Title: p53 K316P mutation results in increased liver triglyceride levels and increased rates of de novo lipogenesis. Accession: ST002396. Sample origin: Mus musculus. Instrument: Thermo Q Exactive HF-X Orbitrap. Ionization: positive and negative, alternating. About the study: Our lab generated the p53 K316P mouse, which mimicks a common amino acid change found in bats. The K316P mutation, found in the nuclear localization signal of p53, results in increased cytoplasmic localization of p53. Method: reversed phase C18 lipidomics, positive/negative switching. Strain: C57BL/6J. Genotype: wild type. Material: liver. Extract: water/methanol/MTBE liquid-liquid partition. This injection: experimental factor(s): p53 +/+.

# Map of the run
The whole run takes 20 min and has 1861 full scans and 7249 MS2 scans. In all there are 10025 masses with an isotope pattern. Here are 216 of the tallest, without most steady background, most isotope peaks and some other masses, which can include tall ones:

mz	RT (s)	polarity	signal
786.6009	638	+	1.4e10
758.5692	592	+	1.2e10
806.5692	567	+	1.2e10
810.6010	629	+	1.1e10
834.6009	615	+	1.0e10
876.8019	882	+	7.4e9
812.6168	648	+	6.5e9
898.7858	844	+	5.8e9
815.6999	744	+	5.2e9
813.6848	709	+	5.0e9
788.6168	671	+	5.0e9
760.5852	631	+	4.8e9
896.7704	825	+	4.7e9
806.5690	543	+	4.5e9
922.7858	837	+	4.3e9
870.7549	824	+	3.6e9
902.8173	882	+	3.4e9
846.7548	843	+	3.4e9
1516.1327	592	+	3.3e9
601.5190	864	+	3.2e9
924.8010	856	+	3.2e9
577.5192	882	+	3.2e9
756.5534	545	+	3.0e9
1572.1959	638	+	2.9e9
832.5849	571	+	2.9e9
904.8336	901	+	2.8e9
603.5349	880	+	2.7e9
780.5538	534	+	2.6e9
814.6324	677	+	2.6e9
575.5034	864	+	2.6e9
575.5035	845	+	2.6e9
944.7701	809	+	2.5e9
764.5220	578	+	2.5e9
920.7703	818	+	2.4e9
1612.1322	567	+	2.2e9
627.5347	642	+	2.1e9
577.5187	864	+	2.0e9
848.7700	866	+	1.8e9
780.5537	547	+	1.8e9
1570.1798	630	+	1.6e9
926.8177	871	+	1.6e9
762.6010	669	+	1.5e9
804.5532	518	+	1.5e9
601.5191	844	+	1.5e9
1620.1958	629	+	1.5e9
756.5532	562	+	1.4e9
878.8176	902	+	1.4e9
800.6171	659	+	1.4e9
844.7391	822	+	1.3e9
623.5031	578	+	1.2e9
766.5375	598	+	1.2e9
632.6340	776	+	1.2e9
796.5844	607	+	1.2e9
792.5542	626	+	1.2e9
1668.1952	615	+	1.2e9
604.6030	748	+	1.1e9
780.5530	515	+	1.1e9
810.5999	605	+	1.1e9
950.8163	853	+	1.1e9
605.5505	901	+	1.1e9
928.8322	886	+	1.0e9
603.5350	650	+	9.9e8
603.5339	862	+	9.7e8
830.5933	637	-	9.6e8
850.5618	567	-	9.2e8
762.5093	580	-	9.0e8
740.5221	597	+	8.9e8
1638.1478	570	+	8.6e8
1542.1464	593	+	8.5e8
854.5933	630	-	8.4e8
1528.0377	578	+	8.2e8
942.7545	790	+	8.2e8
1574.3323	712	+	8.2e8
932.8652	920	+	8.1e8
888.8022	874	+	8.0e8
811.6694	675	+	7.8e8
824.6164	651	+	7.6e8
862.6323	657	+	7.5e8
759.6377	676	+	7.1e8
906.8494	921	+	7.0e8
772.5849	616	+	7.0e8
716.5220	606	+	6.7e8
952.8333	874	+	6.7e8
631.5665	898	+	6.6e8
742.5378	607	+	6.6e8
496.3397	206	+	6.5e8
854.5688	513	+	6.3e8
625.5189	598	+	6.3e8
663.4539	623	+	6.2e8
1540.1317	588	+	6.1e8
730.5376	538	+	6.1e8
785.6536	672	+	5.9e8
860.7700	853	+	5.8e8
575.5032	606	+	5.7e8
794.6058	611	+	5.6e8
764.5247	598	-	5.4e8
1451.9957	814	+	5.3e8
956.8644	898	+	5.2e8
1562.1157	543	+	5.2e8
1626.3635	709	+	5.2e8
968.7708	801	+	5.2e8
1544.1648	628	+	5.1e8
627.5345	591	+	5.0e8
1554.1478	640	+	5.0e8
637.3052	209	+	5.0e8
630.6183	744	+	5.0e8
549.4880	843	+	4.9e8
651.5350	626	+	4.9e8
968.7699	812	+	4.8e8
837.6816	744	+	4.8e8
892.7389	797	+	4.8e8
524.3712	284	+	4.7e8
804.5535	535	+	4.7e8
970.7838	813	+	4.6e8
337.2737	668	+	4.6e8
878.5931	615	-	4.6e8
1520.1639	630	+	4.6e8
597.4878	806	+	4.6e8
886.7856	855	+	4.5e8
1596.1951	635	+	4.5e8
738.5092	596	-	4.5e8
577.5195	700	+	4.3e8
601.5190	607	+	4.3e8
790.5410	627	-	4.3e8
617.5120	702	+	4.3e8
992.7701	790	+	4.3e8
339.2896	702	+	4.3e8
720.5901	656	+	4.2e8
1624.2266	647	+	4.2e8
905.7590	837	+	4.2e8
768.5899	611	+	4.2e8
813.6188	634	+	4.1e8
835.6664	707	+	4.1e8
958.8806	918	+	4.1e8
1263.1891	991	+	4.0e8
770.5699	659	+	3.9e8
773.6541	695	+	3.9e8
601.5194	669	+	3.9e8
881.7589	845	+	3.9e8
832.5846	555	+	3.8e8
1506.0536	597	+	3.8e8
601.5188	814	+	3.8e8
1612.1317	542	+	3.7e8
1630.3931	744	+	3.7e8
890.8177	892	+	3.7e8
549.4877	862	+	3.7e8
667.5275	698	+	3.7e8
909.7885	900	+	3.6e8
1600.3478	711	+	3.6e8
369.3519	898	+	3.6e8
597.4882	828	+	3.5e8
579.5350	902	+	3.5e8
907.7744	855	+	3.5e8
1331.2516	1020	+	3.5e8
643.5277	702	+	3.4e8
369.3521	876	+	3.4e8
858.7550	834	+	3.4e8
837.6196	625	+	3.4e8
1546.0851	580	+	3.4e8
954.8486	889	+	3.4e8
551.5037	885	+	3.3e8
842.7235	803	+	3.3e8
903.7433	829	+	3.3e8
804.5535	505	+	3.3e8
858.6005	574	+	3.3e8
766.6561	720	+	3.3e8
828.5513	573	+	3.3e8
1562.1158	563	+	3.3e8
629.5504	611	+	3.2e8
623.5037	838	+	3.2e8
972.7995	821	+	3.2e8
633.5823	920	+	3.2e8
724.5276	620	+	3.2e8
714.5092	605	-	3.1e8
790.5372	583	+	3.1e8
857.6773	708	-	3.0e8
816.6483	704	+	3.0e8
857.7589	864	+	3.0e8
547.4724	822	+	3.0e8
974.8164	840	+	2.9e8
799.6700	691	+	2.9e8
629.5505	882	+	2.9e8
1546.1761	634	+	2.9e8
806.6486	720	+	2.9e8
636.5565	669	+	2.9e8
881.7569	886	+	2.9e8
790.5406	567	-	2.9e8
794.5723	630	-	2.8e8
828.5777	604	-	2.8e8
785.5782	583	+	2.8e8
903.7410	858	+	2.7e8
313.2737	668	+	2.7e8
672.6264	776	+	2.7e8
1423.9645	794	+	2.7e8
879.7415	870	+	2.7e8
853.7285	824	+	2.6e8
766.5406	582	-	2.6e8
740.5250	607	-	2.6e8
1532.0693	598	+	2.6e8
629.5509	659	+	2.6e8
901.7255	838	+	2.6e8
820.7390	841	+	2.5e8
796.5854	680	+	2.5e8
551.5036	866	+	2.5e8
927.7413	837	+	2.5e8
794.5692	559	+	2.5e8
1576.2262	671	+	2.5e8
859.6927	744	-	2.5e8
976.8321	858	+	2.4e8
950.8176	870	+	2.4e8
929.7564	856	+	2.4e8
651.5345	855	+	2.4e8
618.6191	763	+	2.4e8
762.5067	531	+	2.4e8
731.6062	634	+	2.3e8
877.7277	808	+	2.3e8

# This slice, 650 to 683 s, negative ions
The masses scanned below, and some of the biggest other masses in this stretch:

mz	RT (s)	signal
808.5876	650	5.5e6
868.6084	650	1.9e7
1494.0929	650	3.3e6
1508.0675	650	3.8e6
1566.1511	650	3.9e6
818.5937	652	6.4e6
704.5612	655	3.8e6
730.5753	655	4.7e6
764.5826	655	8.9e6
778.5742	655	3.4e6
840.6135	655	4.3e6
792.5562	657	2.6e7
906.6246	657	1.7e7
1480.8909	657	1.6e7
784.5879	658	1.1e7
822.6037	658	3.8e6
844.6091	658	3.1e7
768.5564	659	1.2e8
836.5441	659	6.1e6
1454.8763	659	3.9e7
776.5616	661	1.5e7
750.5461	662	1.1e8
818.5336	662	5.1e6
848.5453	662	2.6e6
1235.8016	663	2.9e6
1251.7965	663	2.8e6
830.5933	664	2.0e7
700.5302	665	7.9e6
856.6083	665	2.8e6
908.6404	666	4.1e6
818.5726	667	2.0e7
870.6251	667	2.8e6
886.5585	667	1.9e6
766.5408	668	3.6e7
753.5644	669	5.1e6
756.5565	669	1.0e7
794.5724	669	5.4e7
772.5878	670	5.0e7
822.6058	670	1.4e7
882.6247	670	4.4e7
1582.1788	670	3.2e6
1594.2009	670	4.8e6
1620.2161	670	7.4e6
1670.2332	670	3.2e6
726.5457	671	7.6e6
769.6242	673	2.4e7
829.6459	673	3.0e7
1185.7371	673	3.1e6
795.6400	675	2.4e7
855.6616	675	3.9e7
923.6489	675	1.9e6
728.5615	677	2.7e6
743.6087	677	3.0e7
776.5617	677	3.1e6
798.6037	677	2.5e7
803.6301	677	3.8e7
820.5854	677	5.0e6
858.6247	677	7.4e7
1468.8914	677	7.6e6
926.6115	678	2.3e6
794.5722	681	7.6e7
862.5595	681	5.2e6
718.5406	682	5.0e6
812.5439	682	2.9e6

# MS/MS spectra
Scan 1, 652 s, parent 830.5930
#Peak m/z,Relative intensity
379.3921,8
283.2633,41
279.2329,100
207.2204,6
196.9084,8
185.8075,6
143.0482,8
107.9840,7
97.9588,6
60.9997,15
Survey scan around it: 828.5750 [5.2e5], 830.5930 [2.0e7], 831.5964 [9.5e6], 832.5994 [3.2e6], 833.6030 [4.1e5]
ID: Likely the lipid PC 36:2 (C44H84NO8P, [M+HCOO]-). A better scan would help confirm this. Estimated probability 0.80.
Assigned peaks:
- 143.0482 = C3H12O4P-
- 279.2329 = C18H31O2-

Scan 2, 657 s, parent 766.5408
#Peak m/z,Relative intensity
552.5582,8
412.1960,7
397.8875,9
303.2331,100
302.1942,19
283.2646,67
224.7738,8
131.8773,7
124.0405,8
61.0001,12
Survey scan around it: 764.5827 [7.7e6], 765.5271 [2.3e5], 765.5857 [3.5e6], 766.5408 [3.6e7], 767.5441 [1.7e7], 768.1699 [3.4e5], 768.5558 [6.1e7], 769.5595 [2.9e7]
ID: C43H77NO8P-; most likely C43H78NO8P as [M-H]-. No structure assigned. Estimated probability 0.93. Class: Glycerophospholipids.
Assigned peaks:
- 124.0405 = C6H6NO2-
- 283.2646 = C18H35O2-
- 303.2331 = C20H31O2-

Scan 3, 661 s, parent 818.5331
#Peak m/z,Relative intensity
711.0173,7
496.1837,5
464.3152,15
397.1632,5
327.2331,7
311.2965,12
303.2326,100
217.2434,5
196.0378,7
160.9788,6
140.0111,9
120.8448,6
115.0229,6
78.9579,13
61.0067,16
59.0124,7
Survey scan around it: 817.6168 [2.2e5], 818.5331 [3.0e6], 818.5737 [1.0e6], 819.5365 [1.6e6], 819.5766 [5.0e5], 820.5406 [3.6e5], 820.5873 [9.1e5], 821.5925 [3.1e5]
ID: Lipid PE O-38:5 (C43H78NO7P, [M-H+HCOONa]-); chains and positions are not fixed. Another ion of the same compound would help confirm this. Estimated probability 0.91.
Assigned peaks:
- 311.2965 = C20H39O2-

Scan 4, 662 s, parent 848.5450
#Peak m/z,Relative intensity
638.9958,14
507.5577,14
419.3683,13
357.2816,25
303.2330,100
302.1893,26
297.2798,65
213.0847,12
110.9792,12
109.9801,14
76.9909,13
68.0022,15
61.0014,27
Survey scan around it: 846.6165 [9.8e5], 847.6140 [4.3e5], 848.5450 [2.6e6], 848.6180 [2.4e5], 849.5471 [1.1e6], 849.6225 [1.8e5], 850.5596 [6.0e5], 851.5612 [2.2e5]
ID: C47H79NO10P-; most likely C46H78NO8P as [M+HCOO]-. No structure assigned. Estimated probability 0.73. Class: Glycerophospholipids.
Assigned peaks:
- 297.2798 = C19H37O2-
- 302.1893 = C15H29NO3P-
- 303.2330 = C20H31O2-
- 357.2816 = C24H37O2-

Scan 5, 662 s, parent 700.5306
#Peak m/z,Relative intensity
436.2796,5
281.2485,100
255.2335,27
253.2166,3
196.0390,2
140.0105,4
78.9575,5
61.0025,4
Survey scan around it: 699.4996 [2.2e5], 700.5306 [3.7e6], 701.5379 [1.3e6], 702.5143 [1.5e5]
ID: C39H75NO7P-; most likely C39H76NO7P as [M-H]-. No structure assigned. Estimated probability 0.99. Class: Glycerophospholipids.
Assigned peaks:
- 255.2335 = C16H31O2-
- 281.2485 = C18H33O2-

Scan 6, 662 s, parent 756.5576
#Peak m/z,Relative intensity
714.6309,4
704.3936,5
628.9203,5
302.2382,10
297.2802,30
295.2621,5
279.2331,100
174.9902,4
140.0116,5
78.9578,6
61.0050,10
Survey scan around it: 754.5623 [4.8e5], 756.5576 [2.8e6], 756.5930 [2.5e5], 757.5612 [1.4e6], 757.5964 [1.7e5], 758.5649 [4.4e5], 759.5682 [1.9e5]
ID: PE 18:2_19:0, C42H80NO8P, [M-H]-; phosphatidylethanolamine by its class-specific fragments. Chain lengths come from the fragments; sn-positions and double-bond positions are open.
Assigned peaks:
- 140.0116 = C2H7NO4P-
- 279.2331 = C18H31O2-
- 297.2802 = C19H37O2-

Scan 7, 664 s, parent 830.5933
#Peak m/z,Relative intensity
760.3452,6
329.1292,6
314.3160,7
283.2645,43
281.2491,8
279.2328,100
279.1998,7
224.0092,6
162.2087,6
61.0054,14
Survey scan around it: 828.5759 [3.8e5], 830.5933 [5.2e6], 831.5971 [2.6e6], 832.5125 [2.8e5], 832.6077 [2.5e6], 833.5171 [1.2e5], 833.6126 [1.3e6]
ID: The ion is C45H85NO10P-. Estimated probability 1.00. Class: Glycerophospholipids.
Assigned peaks:
- 279.2328 = C18H31O2-
- 281.2491 = C18H33O2-
- 283.2645 = C18H35O2-

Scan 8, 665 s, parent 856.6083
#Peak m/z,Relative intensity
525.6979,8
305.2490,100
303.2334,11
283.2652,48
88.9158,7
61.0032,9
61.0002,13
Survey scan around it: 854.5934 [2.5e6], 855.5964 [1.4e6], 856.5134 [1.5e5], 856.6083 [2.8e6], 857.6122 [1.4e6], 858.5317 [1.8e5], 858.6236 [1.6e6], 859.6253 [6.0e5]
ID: The ion is C47H87NO10P-. Estimated probability 0.99. Class: Glycerophospholipids.
Assigned peaks:
- 283.2652 = C18H35O2-
- 303.2334 = C20H31O2-
- 305.2490 = C20H33O2-

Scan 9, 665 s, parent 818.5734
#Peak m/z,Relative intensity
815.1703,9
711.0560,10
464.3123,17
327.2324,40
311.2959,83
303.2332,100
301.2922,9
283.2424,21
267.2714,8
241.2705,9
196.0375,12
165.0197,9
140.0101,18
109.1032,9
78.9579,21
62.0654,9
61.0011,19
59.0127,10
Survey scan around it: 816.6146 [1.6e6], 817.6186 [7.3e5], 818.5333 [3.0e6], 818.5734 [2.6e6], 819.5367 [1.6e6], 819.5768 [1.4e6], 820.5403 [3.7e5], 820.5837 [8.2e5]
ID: C47H81NO8P-; most likely C47H82NO8P as [M-H]-. No structure assigned. Estimated probability 0.90. Class: Glycerophospholipids. The spectrum may be mixed.
Assigned peaks:
- 109.1032 = C8H13-
- 165.0197 = C8H5O4-
- 196.0375 = C9H8O5-•
- 267.2714 = C18H35O-
- 301.2922 = C22H37-
- 303.2332 = C20H31O2-
- 311.2959 = C20H39O2-
- 327.2324 = C15H36O5P-

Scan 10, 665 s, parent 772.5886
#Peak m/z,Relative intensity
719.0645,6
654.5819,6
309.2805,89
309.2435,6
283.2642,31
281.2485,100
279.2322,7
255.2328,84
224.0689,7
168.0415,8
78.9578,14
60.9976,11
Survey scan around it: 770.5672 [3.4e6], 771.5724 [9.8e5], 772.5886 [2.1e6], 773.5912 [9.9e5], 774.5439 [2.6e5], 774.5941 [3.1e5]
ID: C43H83NO8P-; most likely C43H84NO8P as [M-H]-. No structure assigned. Estimated probability 0.95. Class: Glycerophospholipids.
Assigned peaks:
- 255.2328 = C16H31O2-
- 281.2485 = C18H33O2-
- 283.2642 = C18H35O2-
- 309.2435 = C19H33O3-
- 309.2805 = C20H37O2-

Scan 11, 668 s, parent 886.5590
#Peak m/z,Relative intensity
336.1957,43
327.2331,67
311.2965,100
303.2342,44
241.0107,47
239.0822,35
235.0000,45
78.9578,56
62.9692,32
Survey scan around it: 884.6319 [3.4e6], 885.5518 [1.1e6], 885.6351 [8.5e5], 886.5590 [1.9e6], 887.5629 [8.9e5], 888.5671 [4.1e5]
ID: Appears at about the same time as scan 9, and the two masses fit one molecule, C47H82NO8P, as [M-H]- there and [M-H+HCOONa]- here. Likely the lipid PE 42:6 (C47H82NO8P, [M-H+HCOONa]-). Another ion of the same compound would help confirm this. Estimated probability 0.86.
Assigned peaks:
- 235.0000 = C5H9NaO7P-
- 239.0822 = C10H17NaO3P-
- 241.0107 = C4H11NaO8P-
- 303.2342 = C20H31O2-
- 311.2965 = C20H39O2-

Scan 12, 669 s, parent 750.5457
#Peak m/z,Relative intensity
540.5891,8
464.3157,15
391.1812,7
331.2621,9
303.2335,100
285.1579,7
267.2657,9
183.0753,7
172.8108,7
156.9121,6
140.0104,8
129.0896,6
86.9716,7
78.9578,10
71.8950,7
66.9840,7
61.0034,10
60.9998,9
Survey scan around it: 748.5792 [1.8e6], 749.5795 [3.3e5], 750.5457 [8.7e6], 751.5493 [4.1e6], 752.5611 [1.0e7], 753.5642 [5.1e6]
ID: Comes out with scan 3, and the two masses fit one molecule, C43H78NO7P, as [M-H+HCOONa]- there and [M-H]- here. Likely the lipid PE O-38:5 (C43H78NO7P, [M-H]-). A better scan would help confirm this. Estimated probability 0.85.
Assigned peaks:
- 303.2335 = C20H31O2-
- 464.3157 = C23H47NO6P-

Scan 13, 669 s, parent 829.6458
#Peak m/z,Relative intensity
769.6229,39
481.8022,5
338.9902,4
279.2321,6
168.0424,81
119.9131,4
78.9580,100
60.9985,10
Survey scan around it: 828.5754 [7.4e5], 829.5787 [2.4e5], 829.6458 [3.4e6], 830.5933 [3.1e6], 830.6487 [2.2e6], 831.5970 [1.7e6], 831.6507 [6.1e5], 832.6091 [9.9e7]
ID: SM 40:2;O2, C45H89N2O6P, [M+HCOO]-; sphingomyelin by its class-specific fragments.
Assigned peaks:
- 769.6229 = C44H86N2O6P-

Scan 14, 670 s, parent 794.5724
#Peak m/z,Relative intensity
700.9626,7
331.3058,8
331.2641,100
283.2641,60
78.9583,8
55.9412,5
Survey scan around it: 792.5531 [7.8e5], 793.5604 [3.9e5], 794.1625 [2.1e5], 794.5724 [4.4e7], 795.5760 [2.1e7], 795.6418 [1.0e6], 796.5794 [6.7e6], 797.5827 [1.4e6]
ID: Comes out with scan 10, and together they fit one molecule, C43H84NO8P, as [M-H]- there and [M+Na-2H]- here. Without that clue: Tentatively the lipid PE 40:4 (C45H82NO8P, [M-H]-). Estimated probability 0.51.
Assigned peaks:
- 283.2641 = C18H35O2-
- 331.2641 = C22H35O2-

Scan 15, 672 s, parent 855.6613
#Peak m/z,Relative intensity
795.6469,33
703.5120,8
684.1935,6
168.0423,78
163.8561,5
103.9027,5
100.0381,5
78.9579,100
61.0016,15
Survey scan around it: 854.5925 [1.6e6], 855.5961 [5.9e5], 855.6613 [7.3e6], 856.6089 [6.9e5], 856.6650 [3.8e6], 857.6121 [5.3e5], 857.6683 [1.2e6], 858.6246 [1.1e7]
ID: sphingomyelin; SM 42:3;O2; C47H91N2O6P; [M+HCOO]-.

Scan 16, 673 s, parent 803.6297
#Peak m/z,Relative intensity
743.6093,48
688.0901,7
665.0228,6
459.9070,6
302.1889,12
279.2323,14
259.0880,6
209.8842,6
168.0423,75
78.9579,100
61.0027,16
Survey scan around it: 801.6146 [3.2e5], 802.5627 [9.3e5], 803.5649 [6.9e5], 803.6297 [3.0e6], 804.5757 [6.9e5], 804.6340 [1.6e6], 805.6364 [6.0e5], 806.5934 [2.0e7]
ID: [M+HCOO]- of SM 38:1;O2, C43H87N2O6P (rule-based lipid annotation). Sum composition; the individual chains are not resolved.
Assigned peaks:
- 302.1889 = C15H29NO3P-
- 743.6093 = C42H84N2O6P-

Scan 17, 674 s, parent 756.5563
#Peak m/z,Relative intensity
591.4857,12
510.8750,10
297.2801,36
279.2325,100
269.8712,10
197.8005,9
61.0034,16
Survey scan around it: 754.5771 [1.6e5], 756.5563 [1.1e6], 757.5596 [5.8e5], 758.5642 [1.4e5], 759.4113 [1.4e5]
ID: Best ion formula, uncertain: C42H79NO8P-.

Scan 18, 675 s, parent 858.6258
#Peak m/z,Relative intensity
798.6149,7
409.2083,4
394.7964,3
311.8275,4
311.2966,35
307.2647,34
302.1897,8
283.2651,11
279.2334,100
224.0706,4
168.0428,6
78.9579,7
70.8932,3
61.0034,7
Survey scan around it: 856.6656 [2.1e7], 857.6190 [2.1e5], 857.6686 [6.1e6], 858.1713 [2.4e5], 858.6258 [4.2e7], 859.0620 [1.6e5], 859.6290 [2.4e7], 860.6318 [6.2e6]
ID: C47H89NO10P-; most likely C46H88NO8P as [M+HCOO]-. No structure assigned. Estimated probability 0.95. Class: Glycerophospholipids.
Assigned peaks:
- 168.0428 = C4H11NO4P-
- 279.2334 = C18H31O2-
- 283.2651 = C18H35O2-
- 302.1897 = C15H29NO3P-
- 307.2647 = C20H35O2-
- 311.2966 = C20H39O2-

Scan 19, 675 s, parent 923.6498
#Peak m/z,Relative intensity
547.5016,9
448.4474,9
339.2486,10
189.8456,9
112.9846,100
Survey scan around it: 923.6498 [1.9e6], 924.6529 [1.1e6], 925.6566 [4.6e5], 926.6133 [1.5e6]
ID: Elutes with scan 15, and the two masses fit one molecule, C47H91N2O6P, as [M+HCOO]- there and [M+HCOO+HCOONa]- here. That would make the ion C49H93N2NaO10P-.

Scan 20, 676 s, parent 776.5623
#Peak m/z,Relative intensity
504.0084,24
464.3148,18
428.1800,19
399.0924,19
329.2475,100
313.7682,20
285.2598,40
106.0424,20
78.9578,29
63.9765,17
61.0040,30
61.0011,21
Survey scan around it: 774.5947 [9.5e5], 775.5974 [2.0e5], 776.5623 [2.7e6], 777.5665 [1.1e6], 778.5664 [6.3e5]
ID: Best ion formula, uncertain: C45H79NO7P-.

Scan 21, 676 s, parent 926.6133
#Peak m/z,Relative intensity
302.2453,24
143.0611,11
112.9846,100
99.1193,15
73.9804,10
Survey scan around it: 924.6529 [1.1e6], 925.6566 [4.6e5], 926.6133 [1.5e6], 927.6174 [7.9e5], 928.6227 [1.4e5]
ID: Elutes with scan 18, and together they fit one molecule, C46H88NO8P, as [M+HCOO]- there and [M+HCOO+HCOONa]- here. The ion is then C48H90NNaO12P-.

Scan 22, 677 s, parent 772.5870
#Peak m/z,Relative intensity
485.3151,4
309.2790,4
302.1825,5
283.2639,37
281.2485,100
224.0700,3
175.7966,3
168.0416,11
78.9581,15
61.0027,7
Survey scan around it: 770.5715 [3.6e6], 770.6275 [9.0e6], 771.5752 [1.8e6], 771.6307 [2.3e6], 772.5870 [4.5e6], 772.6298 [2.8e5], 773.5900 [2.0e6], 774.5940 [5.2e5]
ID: C43H83NO8P-; most likely C43H84NO8P as [M-H]-. No structure assigned. Estimated probability 0.97. Class: Glycerophospholipids.
Structure candidates for C43H84NO8P [M-H]-, most likely first:
- PE-NMe2(18:1(11Z)/18:0), CCCCCCC=CCCCCCCCCCC(=O)OCC(COP(=O)(O)OCCN(C)C)OC(=O)CCCCCCCCCCCCCCCCC, p=7%
- CCCCCCCCC=CCCCCCCCC(=O)OC(COC(=O)CCCCCCCCCCCCCCCCC)COP(=O)([O-])OC[N+](C)(C)C, p=4%
- other, p=89%
Assigned peaks:
- 281.2485 = C18H33O2-
- 283.2639 = C18H35O2-

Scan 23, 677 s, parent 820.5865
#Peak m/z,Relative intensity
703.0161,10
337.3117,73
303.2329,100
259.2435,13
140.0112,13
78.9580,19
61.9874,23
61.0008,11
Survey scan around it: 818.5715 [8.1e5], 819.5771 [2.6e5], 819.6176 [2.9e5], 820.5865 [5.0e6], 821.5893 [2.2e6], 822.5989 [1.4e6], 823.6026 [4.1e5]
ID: PE 20:4_22:1, C47H84NO8P, [M-H]-; phosphatidylethanolamine by its class-specific fragments.
Assigned peaks:
- 140.0112 = C6H4O4-•
- 259.2435 = C19H31-
- 303.2329 = C20H31O2-
- 337.3117 = C22H41O2-

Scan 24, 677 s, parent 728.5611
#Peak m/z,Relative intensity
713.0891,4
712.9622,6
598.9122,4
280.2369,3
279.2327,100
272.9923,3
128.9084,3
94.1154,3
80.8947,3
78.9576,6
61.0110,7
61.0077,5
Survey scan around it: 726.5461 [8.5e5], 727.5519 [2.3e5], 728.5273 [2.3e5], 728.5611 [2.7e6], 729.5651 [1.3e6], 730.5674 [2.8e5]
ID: C41H79NO7P-; most likely C41H80NO7P as [M-H]-. No structure assigned. Estimated probability 0.93. Class: Glycerophospholipids. A better scan would help confirm this.
Assigned peaks:
- 279.2327 = C18H31O2-

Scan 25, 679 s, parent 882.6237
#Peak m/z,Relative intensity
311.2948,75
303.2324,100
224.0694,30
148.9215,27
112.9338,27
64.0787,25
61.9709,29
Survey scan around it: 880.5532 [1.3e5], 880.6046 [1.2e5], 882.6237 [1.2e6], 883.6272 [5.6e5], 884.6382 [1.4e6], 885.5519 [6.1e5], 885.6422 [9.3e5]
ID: Best ion formula, uncertain: C49H89NO10P-.

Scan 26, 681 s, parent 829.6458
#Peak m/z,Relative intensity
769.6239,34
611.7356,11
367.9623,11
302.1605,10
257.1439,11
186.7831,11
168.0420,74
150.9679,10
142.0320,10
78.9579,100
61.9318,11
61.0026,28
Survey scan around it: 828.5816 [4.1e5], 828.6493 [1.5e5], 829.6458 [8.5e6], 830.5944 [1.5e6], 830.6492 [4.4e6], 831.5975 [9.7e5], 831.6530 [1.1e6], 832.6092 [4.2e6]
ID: The ion is C46H90N2O8P-.

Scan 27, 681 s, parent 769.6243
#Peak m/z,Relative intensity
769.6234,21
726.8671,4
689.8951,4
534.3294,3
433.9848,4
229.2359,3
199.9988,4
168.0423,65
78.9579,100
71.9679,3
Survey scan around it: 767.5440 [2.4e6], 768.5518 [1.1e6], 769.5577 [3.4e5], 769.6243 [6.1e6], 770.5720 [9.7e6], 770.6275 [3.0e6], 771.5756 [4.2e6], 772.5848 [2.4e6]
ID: Comes out with scan 13, which has this ion among its fragments, so it may be a piece broken off in the ion source. Without that clue: Best ion formula, uncertain: C44H86N2O6P-.

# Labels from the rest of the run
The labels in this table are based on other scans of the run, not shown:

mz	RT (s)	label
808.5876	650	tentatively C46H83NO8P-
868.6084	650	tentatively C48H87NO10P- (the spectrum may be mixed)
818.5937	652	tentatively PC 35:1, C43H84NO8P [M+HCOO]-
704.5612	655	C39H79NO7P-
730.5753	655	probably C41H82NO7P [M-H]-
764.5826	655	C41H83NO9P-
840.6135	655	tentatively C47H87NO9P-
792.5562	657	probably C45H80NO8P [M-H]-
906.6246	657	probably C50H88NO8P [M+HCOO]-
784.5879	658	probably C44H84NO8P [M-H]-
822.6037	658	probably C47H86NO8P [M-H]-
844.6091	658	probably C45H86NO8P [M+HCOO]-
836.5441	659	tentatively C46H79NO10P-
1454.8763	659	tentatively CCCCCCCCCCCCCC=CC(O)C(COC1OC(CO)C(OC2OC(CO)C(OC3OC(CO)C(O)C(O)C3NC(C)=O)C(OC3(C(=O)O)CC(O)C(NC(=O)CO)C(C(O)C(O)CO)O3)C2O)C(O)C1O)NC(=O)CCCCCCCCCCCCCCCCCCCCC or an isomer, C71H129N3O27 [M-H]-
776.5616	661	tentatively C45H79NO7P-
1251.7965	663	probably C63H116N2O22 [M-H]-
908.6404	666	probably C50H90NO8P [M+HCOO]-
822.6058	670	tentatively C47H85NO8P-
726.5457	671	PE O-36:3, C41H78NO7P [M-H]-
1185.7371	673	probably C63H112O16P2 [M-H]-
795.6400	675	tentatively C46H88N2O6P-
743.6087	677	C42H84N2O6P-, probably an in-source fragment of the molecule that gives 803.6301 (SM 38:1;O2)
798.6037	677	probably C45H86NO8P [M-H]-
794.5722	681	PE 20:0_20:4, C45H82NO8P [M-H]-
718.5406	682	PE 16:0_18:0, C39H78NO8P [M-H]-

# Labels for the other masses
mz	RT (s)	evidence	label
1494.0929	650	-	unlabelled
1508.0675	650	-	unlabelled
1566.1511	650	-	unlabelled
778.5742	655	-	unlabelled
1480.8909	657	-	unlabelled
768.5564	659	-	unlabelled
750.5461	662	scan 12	likely PE O-38:5, C43H78NO7P [M-H]-
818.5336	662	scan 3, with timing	probably [M-H+HCOONa]- of the molecule that gives 750.5461 (likely PE O-38:5)
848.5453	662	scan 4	probably C46H78NO8P [M+HCOO]-
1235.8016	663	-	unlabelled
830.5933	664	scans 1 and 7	likely PC 36:2, C44H84NO8P [M+HCOO]-
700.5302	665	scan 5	probably C39H76NO7P [M-H]-
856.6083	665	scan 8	C47H87NO10P-
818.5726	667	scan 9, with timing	probably [M-H]- of the molecule that gives 886.5585 (likely PE 42:6)
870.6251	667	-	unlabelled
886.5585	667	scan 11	likely PE 42:6, C47H82NO8P [M-H+HCOONa]-
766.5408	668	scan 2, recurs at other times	probably C43H78NO8P [M-H]- (perhaps background, or a peak's tail)
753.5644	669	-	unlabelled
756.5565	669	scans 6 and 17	PE 18:2_19:0, C42H80NO8P [M-H]-
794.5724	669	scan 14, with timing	tentatively PE 40:4, C45H82NO8P [M-H]-, though it may just be [M+Na-2H]- of the molecule that gives 772.5878 (C43H84NO8P)
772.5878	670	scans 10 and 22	probably C43H84NO8P [M-H]-
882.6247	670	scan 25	tentatively C49H89NO10P-
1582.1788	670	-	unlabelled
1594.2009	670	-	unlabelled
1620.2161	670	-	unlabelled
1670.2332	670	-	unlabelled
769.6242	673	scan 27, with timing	C44H86N2O6P-, probably an in-source fragment of the molecule that gives 829.6459 (SM 40:2;O2)
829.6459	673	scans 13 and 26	SM 40:2;O2, C45H89N2O6P [M+HCOO]-
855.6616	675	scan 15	SM 42:3;O2, C47H91N2O6P [M+HCOO]-
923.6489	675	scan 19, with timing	probably [M+HCOO+HCOONa]- of the molecule that gives 855.6616 (SM 42:3;O2)
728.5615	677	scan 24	probably C41H80NO7P [M-H]-
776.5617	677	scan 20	tentatively C45H79NO7P-
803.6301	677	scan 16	SM 38:1;O2, C43H87N2O6P [M+HCOO]-
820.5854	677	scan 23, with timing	PE 20:4_22:1, C47H84NO8P [M-H]-, though it may just be [M+Na-2H]- of the molecule that gives 798.6037 (C45H86NO8P)
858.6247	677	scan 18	probably C46H88NO8P [M+HCOO]-
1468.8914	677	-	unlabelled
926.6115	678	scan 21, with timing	probably [M+HCOO+HCOONa]- of the molecule that gives 858.6247 (C46H88NO8P)
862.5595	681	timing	probably [M-H+HCOONa]- of the molecule that gives 794.5722 (PE 20:0_20:4)
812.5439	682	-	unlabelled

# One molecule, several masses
- At 662 s, 2 masses probably come from one molecule, likely PE O-38:5 (C43H78NO7P): 750.5461 [M-H]- and 818.5336 [M-H+HCOONa]-.
- At 667 s, 2 masses probably come from one molecule, likely PE 42:6 (C47H82NO8P): 886.5585 [M-H+HCOONa]- and 818.5726 [M-H]-.
- At 673 s, 2 masses probably come from one molecule, SM 40:2;O2 (C45H89N2O6P): 829.6459 [M+HCOO]- and 769.6242 fragment.
- At 675 s, 2 masses probably come from one molecule, SM 42:3;O2 (C47H91N2O6P): 855.6616 [M+HCOO]- and 923.6489 [M+HCOO+HCOONa]-.
- At 677 s, 2 masses probably come from one molecule, SM 38:1;O2 (C43H87N2O6P): 803.6301 [M+HCOO]- and 743.6087 fragment.
- At 677 s, 2 masses probably come from one molecule, C46H88NO8P: 858.6247 [M+HCOO]- and 926.6115 [M+HCOO+HCOONa]-.
- At 681 s, 2 masses probably come from one molecule, PE 20:0_20:4 (C45H82NO8P): 794.5722 [M-H]- and 862.5595 [M-H+HCOONa]-.